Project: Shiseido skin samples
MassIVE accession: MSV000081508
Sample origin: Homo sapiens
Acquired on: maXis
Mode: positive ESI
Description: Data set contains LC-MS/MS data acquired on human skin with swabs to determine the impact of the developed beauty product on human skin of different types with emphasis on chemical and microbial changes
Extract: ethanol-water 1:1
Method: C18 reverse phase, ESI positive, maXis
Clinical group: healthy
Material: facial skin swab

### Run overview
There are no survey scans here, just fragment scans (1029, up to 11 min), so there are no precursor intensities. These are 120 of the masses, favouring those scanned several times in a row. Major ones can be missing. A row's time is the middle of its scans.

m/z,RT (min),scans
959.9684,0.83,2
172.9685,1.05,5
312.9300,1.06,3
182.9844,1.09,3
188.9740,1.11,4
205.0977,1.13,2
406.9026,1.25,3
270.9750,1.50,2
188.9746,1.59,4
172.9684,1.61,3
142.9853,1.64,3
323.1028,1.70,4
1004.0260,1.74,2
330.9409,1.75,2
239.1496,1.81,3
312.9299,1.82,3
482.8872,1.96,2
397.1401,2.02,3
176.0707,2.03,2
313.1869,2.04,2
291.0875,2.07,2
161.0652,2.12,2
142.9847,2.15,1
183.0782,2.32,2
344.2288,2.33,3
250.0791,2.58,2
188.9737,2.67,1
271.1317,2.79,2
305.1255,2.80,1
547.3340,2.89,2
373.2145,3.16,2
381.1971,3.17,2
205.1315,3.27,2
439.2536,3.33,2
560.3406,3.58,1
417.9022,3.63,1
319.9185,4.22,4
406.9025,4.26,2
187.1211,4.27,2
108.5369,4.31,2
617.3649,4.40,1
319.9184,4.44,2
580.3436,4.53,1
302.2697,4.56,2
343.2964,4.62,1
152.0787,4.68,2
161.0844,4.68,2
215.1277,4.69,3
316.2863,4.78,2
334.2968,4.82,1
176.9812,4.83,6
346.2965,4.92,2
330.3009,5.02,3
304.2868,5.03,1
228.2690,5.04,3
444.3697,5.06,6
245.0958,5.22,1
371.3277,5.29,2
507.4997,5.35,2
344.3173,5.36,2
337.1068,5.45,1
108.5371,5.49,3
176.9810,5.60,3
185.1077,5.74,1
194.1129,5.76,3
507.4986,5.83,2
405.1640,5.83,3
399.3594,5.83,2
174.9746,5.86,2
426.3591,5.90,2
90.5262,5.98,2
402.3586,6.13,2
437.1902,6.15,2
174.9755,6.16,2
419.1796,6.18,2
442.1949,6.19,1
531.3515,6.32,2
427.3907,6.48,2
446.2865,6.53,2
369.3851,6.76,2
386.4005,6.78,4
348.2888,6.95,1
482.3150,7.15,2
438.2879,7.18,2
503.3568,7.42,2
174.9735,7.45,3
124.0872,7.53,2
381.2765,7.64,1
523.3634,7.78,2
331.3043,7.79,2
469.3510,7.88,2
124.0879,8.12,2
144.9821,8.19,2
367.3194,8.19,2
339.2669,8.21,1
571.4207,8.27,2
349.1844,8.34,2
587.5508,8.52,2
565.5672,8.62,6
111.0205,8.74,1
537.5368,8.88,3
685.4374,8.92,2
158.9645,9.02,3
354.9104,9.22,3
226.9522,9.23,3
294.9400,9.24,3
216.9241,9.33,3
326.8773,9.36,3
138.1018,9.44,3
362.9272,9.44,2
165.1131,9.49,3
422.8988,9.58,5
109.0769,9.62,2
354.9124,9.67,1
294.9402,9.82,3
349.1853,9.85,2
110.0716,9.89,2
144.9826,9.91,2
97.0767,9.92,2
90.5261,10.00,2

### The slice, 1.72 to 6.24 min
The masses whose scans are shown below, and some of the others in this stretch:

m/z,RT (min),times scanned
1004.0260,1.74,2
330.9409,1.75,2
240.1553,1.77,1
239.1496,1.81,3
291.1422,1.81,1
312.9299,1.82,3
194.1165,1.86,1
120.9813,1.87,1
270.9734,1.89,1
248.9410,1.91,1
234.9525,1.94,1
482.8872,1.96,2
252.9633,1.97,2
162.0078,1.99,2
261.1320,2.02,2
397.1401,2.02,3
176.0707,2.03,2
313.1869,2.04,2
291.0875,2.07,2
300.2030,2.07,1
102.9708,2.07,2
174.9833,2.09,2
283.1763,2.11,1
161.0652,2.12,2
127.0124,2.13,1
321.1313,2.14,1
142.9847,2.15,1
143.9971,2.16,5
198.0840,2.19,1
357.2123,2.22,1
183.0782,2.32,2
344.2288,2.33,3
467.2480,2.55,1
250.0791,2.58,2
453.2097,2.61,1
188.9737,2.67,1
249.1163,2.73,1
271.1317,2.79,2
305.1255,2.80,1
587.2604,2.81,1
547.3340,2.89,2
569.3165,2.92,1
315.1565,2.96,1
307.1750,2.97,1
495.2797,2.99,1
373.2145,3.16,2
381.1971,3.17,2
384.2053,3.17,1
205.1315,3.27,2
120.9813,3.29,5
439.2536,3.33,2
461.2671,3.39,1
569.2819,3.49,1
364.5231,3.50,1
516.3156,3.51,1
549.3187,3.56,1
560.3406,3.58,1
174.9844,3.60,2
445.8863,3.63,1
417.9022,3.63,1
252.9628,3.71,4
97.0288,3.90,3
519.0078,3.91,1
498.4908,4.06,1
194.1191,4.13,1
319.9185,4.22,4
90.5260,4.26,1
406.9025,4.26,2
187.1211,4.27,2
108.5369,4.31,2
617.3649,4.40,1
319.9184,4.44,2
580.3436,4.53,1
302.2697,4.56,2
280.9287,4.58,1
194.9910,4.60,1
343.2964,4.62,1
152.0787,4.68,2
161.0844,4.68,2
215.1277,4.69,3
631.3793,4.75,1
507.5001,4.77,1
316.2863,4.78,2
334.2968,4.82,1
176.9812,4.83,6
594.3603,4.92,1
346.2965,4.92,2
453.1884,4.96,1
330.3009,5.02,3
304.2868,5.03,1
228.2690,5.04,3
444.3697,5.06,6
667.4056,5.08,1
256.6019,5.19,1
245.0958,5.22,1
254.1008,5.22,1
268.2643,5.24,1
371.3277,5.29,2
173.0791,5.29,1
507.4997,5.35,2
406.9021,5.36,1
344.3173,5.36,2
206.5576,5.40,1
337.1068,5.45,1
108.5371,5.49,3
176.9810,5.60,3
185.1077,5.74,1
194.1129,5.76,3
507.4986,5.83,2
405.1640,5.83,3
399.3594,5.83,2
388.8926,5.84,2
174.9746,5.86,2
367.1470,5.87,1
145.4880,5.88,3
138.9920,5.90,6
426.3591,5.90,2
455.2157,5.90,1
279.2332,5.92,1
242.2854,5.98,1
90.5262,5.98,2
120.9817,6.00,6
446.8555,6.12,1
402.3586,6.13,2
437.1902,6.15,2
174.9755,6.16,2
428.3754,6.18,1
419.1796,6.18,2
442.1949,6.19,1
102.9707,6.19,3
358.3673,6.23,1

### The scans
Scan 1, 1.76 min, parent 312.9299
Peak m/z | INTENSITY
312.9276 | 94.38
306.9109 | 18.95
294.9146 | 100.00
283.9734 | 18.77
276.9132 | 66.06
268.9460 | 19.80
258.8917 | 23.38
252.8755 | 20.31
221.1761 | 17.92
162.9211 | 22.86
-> Likely inorganic or metal-containing ion. A better scan would help confirm this.

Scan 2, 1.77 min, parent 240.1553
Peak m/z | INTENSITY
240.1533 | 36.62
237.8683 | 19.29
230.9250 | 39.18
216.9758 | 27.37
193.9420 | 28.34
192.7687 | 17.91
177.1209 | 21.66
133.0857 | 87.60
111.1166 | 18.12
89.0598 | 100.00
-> Best ion formula, uncertain: C10H23O6+. The selected precursor is its M+1 isotope peak.

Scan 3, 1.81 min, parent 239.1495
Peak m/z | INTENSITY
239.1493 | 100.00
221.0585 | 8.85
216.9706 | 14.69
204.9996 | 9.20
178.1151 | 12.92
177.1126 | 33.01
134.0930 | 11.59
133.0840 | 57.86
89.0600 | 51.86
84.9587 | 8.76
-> Ion formula C10H23O6+; adduct and structure open. A better scan would help confirm this.

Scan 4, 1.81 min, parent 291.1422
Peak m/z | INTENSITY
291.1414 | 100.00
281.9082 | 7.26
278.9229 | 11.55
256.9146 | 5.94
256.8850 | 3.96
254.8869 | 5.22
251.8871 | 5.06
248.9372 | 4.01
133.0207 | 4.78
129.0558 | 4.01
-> Best ion formula, uncertain: C11H24NaO7+. Another ion of the same compound would help confirm this.

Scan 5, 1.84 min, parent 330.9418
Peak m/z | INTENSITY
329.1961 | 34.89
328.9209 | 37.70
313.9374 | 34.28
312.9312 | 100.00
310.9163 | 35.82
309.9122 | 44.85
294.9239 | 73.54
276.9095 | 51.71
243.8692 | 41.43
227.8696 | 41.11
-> Precursor loses H2O to 312.9312, 3 H2O to 276.9095. No confident formula. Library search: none.

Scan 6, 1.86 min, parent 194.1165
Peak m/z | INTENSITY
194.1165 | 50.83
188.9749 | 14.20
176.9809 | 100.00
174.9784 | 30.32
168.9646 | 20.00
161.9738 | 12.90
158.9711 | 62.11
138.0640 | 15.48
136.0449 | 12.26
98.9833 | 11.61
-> Best ion formula, uncertain: C11H16NO2+. Much of the strong signal is not assigned to this ion.

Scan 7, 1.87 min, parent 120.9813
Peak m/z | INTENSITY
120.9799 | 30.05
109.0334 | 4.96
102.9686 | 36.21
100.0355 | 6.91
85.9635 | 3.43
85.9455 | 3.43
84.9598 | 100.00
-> Likely inorganic or metal-containing ion.

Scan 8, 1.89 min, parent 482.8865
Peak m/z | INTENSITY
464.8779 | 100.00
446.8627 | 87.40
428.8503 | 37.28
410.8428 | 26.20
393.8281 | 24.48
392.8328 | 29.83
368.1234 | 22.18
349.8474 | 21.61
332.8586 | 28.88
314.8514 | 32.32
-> Precursor loses H2O to 464.8779, 2 H2O to 446.8627. No confident formula. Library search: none.

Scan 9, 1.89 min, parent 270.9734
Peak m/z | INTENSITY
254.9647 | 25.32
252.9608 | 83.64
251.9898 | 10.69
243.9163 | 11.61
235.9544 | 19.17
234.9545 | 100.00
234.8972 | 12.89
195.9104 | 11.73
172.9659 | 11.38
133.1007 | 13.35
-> Precursor loses H2O to 252.9608, 2 H2O to 234.9545. No confident formula. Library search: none.

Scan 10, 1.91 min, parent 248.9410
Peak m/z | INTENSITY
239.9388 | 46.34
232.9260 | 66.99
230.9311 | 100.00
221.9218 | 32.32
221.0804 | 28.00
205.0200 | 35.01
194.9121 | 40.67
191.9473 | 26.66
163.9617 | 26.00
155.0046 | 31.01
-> Precursor loses H2O to 230.9311. No confident formula. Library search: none.

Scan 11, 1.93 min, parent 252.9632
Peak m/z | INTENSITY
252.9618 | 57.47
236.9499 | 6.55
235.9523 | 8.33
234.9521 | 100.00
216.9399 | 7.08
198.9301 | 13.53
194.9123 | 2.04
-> Likely inorganic or metal-containing ion.

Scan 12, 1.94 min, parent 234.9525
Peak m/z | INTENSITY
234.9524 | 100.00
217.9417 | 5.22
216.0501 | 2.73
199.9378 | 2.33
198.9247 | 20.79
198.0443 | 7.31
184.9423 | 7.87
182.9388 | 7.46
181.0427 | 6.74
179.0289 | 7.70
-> Likely inorganic or metal-containing ion. A better scan would help confirm this.

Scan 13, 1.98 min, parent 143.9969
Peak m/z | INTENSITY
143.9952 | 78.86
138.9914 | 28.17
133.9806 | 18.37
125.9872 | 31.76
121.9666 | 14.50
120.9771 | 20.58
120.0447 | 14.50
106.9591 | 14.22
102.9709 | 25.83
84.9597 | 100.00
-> Likely inorganic or metal-containing ion.

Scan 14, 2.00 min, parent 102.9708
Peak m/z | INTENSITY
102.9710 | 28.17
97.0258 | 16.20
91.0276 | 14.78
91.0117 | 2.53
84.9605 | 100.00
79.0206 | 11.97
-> Likely inorganic or metal-containing ion. A better scan would help confirm this.

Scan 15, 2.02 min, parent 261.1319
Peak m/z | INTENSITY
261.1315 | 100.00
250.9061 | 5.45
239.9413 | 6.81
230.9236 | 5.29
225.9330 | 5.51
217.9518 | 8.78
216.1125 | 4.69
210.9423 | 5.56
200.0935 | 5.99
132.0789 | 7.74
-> Best ion formula, uncertain: C10H22NaO6+. Another ion of the same compound would help confirm this.

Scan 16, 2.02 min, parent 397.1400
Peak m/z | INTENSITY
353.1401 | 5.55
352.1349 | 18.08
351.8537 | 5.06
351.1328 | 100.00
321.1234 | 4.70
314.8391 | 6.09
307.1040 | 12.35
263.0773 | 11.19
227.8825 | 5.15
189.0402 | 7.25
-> Precursor loses CH2O2 to 351.1328. Candidate ion formulas, none certain: C21H21N2O6+ 0.79. The first would be C21H20N2O6 as [M+H]+. Assuming C21H21N2O6+: peaks explained: 351.1328 C20H19N2O4+, 321.1234 C19H17N2O3+, 189.0402 C7H9O6+. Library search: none.

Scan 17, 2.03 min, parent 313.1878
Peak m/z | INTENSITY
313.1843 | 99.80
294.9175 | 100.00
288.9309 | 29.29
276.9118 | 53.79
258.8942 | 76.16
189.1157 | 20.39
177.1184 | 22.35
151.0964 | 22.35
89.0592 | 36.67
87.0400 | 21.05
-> Best ion formula, uncertain: C13H29O8+. A better scan would help confirm this. Much of the strong signal is not assigned to this ion.

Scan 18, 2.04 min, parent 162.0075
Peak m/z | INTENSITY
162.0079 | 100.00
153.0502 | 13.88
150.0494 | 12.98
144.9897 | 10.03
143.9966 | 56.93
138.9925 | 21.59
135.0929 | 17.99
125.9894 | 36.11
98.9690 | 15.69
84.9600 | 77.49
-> Likely inorganic or metal-containing ion.

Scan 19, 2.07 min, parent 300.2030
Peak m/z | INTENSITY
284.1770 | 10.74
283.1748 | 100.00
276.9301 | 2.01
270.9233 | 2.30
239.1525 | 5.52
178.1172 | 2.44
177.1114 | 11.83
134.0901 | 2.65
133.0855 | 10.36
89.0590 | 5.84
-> Best ion formula, uncertain: C12H30NO7+. Another ion of the same compound would help confirm this.
Assigned peaks:
  89.0590 C4H9O2+
  133.0855 C6H13O3+
  283.1748 C12H27O7+ (loss of NH3)

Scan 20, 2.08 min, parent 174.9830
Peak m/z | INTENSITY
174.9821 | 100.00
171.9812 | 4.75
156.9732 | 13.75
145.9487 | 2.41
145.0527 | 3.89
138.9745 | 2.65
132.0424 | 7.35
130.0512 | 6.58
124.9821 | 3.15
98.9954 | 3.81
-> Likely inorganic or metal-containing ion. A better scan would help confirm this.

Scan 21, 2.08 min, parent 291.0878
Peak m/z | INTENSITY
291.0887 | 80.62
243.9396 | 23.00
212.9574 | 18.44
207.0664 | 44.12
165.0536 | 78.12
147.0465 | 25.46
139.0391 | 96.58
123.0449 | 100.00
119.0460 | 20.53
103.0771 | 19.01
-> Tentatively epicatechin, Oc1cc(O)c2c(c1)OC(c1ccc(O)c(O)c1)C(O)C2 or a related isomer (C15H14O6, [M+H]+).
Possible structures for C15H14O6 [M+H]+ (probability):
  epicatechin, Oc1cc(O)c2c(c1)OC(c1ccc(O)c(O)c1)C(O)C2: 0.34
  2-(2,3-dihydroxyphenyl)-3,4-dihydro-2H-chromene-3,5,7-triol, Oc1cc(O)c2c(c1)OC(c1cccc(O)c1O)C(O)C2: 0.06
  something else: 0.60
Assigned peaks:
  123.0449 C7H7O2+
  139.0391 C7H7O3+
  165.0536 C9H9O3+
  207.0664 C11H11O4+ (loss of C4H4O2)
  291.0887 C15H15O6+ precursor

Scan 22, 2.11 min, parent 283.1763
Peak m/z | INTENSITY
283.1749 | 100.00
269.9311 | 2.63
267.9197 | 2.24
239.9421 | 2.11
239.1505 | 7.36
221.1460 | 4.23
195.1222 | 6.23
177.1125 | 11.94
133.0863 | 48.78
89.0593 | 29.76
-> [M+H]+ of C12H26O7. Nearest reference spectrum Hexaethylene glycol, C(COCCO)OCCOCCOCCOCCO; the fit is partial, so an isomer is as likely.
Assigned peaks:
  89.0593 C4H9O2+
  133.0863 C6H13O3+
  177.1125 C8H17O4+
  195.1222 C8H19O5+ (loss of C4H8O2)
  239.1505 C10H23O6+ (loss of C2H4O)
  283.1749 C12H27O7+ precursor

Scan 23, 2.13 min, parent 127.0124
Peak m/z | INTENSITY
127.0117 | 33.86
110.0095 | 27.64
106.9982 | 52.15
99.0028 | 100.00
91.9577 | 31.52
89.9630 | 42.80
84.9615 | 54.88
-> Likely inorganic or metal-containing ion. A better scan would help confirm this.

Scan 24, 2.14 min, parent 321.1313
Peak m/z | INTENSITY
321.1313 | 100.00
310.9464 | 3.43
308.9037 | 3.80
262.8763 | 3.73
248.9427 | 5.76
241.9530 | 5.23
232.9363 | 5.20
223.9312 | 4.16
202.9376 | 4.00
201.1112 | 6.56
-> Appears at about the same time as scan 22, and together they fit one molecule, C12H26O7, as [M+H]+ there and [M+K]+ here. So this ion is probably C12H26KO7+.

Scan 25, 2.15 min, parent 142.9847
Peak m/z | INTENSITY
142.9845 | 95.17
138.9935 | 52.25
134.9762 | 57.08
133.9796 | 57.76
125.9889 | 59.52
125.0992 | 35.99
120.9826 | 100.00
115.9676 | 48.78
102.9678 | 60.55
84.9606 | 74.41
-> Likely inorganic or metal-containing ion.

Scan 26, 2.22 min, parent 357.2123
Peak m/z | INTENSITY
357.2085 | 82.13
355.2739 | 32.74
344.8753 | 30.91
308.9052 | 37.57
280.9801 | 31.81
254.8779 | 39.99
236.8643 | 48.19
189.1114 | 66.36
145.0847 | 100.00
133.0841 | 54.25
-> Best ion formula, uncertain: C15H33O9+. A better scan would help confirm this. Much of the strong signal is not assigned to this ion.

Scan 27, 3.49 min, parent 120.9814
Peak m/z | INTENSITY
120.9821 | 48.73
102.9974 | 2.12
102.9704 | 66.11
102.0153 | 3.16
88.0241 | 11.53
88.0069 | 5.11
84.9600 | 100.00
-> Likely inorganic or metal-containing ion. A better scan would help confirm this.

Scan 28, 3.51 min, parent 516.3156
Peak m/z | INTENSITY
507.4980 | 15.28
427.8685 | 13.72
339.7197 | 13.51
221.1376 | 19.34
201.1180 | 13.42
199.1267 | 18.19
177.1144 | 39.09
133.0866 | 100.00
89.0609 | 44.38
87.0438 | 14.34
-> No confident formula. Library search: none.

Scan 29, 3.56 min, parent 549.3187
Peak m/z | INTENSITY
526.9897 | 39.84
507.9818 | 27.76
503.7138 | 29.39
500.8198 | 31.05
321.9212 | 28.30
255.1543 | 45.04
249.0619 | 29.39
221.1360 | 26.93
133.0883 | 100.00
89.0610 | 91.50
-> Best ion formula, uncertain: C23H49O14+. A better scan would help confirm this. Much of the strong signal is not assigned to this ion.

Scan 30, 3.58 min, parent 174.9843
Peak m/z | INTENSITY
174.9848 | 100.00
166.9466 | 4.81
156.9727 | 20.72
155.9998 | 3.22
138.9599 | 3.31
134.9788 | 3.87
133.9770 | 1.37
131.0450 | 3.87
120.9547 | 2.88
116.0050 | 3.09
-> Likely inorganic or metal-containing ion. A better scan would help confirm this.

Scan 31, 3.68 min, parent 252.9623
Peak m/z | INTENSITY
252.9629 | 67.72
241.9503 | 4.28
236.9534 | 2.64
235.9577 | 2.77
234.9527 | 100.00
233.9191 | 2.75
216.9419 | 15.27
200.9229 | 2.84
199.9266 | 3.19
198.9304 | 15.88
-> Likely inorganic or metal-containing ion.

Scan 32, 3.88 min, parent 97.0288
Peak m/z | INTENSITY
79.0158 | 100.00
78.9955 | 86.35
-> Best ion formula, uncertain: C5H5O2+. A better scan would help confirm this.

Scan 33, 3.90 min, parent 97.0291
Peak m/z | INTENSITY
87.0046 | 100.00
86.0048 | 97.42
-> Best ion formula, uncertain: C5H5O2+. A better scan would help confirm this.

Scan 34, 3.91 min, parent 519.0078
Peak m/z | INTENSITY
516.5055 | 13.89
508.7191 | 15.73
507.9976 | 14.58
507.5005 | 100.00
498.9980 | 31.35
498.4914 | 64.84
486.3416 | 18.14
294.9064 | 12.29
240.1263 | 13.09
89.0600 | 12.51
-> Precursor loses HF to 498.9980. No confident formula. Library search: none.

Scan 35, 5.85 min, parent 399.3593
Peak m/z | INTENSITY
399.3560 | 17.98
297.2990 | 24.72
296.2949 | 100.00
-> Likely pendecamaine, CCCCCCCCCCCCCCCC(=O)NCCC[N+](C)(C)CC(=O)[O-] or a close isomer (C23H46N2O3, [M+H]+). Class: Carboxylic acids and derivatives.
Assigned peaks:
  296.2949 C19H38NO+
  399.3560 C23H47N2O3+ precursor

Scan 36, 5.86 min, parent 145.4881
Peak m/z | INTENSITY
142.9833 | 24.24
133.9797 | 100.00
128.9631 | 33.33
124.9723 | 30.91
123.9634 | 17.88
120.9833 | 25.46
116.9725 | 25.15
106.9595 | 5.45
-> Likely inorganic or metal-containing ion.

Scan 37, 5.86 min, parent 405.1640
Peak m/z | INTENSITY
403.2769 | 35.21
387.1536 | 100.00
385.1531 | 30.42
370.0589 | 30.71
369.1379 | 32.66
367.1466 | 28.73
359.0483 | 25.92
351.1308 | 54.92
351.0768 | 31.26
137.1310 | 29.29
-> Precursor loses H2O to 387.1536, 3 H2O to 351.1308. No confident formula. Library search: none.

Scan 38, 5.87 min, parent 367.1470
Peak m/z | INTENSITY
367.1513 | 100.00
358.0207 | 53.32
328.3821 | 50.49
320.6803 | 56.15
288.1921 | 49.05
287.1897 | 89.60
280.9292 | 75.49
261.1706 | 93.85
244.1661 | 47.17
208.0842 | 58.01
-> Precursor loses SO3 to 287.1897. No confident formula. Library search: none.

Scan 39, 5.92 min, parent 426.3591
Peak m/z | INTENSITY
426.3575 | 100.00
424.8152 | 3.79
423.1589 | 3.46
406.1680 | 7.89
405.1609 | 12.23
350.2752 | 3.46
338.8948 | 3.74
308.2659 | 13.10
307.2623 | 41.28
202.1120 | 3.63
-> Best ion formula, uncertain: C25H48NO4+.
Assigned peaks:
  307.2623 C20H35O2+
  426.3575 C25H48NO4+ precursor

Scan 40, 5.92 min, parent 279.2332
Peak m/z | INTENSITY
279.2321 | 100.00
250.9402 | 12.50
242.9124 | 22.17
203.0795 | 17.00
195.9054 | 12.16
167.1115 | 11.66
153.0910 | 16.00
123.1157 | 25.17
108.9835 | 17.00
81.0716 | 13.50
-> Ion formula C18H31O2+; adduct and structure open. A better scan would help confirm this.

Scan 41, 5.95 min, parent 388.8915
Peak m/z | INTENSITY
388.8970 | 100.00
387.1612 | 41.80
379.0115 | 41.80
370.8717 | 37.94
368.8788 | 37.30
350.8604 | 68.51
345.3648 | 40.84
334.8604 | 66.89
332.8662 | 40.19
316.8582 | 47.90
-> Precursor loses 3 H2O to 334.8604. No confident formula. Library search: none.

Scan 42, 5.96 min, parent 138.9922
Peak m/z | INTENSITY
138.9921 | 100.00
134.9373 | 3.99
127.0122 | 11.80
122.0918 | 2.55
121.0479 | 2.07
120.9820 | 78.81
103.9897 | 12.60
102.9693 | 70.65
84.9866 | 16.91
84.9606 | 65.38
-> Likely calcium adduct ion: CaCH7O5+.

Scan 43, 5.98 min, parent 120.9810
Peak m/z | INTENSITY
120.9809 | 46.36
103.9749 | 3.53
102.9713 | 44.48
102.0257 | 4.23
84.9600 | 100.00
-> Likely calcium adduct ion: CaCH5O4+. A better scan would help confirm this.

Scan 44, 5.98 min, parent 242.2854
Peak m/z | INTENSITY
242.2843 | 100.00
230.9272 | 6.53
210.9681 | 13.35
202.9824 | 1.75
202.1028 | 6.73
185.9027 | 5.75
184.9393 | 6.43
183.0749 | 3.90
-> Best ion formula, uncertain: C16H36N+. A better scan would help confirm this.

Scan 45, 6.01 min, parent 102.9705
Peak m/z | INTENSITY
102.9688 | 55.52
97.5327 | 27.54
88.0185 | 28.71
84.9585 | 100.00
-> Likely inorganic or metal-containing ion. A better scan would help confirm this.

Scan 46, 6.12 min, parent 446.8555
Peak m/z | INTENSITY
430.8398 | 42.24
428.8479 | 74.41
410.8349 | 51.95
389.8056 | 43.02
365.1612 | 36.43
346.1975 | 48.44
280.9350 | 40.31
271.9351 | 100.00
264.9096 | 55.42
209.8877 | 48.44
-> Precursor loses H2O to 428.8479, 2 H2O to 410.8349. No confident formula. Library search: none.

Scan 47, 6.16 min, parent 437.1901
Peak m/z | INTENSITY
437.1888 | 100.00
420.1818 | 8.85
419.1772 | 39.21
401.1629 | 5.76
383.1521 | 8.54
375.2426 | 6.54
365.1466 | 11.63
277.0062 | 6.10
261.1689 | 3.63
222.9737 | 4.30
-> Precursor loses H2O to 419.1772. Candidate ion formulas, none certain: C16H29N4O10+ 0.10. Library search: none.

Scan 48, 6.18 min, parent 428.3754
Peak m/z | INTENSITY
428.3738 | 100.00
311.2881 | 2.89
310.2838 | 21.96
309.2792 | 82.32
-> Tentatively CCCCCCCCC=CCCCCCCCC(=O)OCC[N+](C)(CCO)CCO or a related isomer (C25H50NO4, [M]+).
Assigned peaks:
  309.2792 C20H37O2+
  428.3738 C25H50NO4+ precursor

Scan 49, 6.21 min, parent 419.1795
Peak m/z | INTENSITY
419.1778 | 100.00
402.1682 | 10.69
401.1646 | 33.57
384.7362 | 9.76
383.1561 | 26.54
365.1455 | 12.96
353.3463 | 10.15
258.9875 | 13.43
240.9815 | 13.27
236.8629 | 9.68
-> Precursor loses 2 H2O to 383.1561, 3 H2O to 365.1455. No confident formula. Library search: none.

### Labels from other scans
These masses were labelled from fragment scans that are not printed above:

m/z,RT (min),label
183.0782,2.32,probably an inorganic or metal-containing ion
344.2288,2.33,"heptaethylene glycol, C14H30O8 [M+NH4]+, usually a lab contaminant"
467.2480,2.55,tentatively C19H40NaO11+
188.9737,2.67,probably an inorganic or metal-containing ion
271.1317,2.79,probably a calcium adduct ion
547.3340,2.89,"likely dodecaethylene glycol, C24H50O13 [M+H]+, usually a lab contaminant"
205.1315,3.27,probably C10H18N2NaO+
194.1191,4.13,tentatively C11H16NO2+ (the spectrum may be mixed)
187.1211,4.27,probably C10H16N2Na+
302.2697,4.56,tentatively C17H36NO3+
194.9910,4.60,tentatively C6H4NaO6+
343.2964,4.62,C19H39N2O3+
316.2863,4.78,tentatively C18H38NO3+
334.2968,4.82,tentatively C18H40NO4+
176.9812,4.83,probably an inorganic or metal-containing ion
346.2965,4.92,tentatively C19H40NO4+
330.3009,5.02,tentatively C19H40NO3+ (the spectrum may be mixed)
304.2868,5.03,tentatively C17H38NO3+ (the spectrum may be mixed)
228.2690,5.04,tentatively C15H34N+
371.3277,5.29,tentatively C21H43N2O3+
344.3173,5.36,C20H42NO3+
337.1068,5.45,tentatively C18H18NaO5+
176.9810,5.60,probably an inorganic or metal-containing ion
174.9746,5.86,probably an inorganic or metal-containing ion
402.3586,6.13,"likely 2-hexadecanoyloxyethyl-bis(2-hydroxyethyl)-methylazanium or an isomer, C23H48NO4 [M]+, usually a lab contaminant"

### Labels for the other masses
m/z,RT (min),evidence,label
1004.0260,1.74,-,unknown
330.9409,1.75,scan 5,unknown
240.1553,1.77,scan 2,perhaps an isotope peak of C10H23O6+
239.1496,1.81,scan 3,probably C10H23O6+
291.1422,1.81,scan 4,tentatively C11H24NaO7+
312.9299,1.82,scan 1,probably an inorganic or metal-containing ion
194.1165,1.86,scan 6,tentatively C11H16NO2+ (the spectrum may be mixed)
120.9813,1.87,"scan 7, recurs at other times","probably an inorganic or metal-containing ion (perhaps background, or a peak's tail)"
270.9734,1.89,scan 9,unknown
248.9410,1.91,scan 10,unknown
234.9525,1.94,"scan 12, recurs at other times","probably an inorganic or metal-containing ion (perhaps background, or a peak's tail)"
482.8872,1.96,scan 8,unknown
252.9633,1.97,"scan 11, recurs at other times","probably an inorganic or metal-containing ion (perhaps background, or a peak's tail)"
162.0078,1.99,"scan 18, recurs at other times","probably an inorganic or metal-containing ion (perhaps background, or a peak's tail)"
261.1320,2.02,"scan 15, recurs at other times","tentatively C10H22NaO6+ (perhaps background, or a peak's tail)"
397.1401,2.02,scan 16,unknown
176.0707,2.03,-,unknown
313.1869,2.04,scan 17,tentatively C13H29O8+ (the spectrum may be mixed)
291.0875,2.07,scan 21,"tentatively epicatechin or an isomer, C15H14O6 [M+H]+"
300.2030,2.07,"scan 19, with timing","probably [M+NH4]+ of the molecule that gives 283.1763 (tentatively Hexaethylene glycol or an isomer), usually a lab contaminant"
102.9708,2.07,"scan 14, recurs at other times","probably an inorganic or metal-containing ion (perhaps background, or a peak's tail)"
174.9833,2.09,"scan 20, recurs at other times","probably an inorganic or metal-containing ion (perhaps background, or a peak's tail)"
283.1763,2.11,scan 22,"tentatively Hexaethylene glycol or an isomer, C12H26O7 [M+H]+, usually a lab contaminant"
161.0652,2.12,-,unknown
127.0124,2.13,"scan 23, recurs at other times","probably an inorganic or metal-containing ion (perhaps background, or a peak's tail)"
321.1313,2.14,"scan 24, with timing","probably [M+K]+ of the molecule that gives 283.1763 (tentatively Hexaethylene glycol or an isomer), usually a lab contaminant"
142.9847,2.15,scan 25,probably an inorganic or metal-containing ion
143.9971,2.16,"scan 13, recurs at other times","probably an inorganic or metal-containing ion (perhaps background, or a peak's tail)"
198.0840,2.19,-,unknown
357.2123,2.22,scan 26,tentatively C15H33O9+ (the spectrum may be mixed)
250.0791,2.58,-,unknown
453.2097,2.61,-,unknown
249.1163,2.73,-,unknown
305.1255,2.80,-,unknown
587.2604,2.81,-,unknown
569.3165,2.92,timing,"probably [M+Na]+ of the molecule that gives 547.3340 (likely dodecaethylene glycol), usually a lab contaminant"
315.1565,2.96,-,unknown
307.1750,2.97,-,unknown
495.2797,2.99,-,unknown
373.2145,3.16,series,"probably an ethoxylated polymer, in a series 44.026 Da apart in neutral mass"
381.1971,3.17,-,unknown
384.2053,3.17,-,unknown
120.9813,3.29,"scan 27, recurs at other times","probably an inorganic or metal-containing ion (perhaps background, or a peak's tail)"
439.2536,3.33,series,"probably an ethoxylated polymer, in a series 44.026 Da apart in neutral mass"
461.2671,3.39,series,"probably an ethoxylated polymer, in a series 44.026 Da apart in neutral mass"
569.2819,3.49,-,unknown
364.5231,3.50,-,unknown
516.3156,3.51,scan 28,unknown
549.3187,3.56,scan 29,tentatively C23H49O14+ (the spectrum may be mixed)
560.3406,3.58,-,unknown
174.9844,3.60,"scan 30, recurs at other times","probably an inorganic or metal-containing ion (perhaps background, or a peak's tail)"
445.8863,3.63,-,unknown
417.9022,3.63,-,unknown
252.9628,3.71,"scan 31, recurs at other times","probably an inorganic or metal-containing ion (perhaps background, or a peak's tail)"
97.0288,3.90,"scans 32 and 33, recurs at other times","tentatively C5H5O2+ (perhaps background, or a peak's tail)"
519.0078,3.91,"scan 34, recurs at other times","unknown (perhaps background, or a peak's tail)"
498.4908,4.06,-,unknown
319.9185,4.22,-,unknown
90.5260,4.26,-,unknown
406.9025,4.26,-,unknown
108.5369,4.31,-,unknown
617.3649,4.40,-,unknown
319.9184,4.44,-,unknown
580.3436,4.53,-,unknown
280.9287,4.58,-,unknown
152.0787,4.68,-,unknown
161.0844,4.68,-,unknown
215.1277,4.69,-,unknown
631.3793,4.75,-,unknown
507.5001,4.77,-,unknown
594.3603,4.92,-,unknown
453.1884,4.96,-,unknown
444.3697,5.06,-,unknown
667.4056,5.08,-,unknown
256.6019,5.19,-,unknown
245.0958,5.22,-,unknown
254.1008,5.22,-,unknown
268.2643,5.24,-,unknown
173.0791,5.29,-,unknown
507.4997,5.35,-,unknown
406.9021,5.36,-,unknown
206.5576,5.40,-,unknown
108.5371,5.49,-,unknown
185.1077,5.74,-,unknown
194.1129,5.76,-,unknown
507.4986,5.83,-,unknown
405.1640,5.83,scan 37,unknown
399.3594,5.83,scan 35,"likely pendecamaine or an isomer, C23H46N2O3 [M+H]+, usually a lab contaminant"
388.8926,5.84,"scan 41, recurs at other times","unknown (perhaps background, or a peak's tail)"
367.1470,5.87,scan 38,unknown
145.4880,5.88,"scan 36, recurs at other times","probably an inorganic or metal-containing ion (perhaps background, or a peak's tail)"
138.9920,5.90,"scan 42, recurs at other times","probably a calcium adduct ion (perhaps background, or a peak's tail)"
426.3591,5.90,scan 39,tentatively C25H48NO4+
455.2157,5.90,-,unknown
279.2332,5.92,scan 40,probably C18H31O2+
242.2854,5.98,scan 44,tentatively C16H36N+
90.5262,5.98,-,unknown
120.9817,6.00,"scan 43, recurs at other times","probably a calcium adduct ion (perhaps background, or a peak's tail)"
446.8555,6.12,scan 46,unknown
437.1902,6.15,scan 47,unknown
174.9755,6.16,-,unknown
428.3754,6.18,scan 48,"tentatively CCCCCCCCC=CCCCCCCCC(=O)OCC[N+](C)(CCO)CCO or an isomer, C25H50NO4 [M]+, usually a lab contaminant"
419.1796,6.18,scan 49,unknown
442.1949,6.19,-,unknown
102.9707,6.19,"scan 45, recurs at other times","probably an inorganic or metal-containing ion (perhaps background, or a peak's tail)"
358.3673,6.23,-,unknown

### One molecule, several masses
- At 2.11 min, 3 masses probably come from one molecule, tentatively Hexaethylene glycol or an isomer (C12H26O7), usually a lab contaminant: 283.1763 [M+H]+, 300.2030 [M+NH4]+ and 321.1313 [M+K]+.
- At 2.89 min, 2 masses probably come from one molecule, likely dodecaethylene glycol (C24H50O13), usually a lab contaminant: 547.3340 [M+H]+ and 569.3165 [M+Na]+.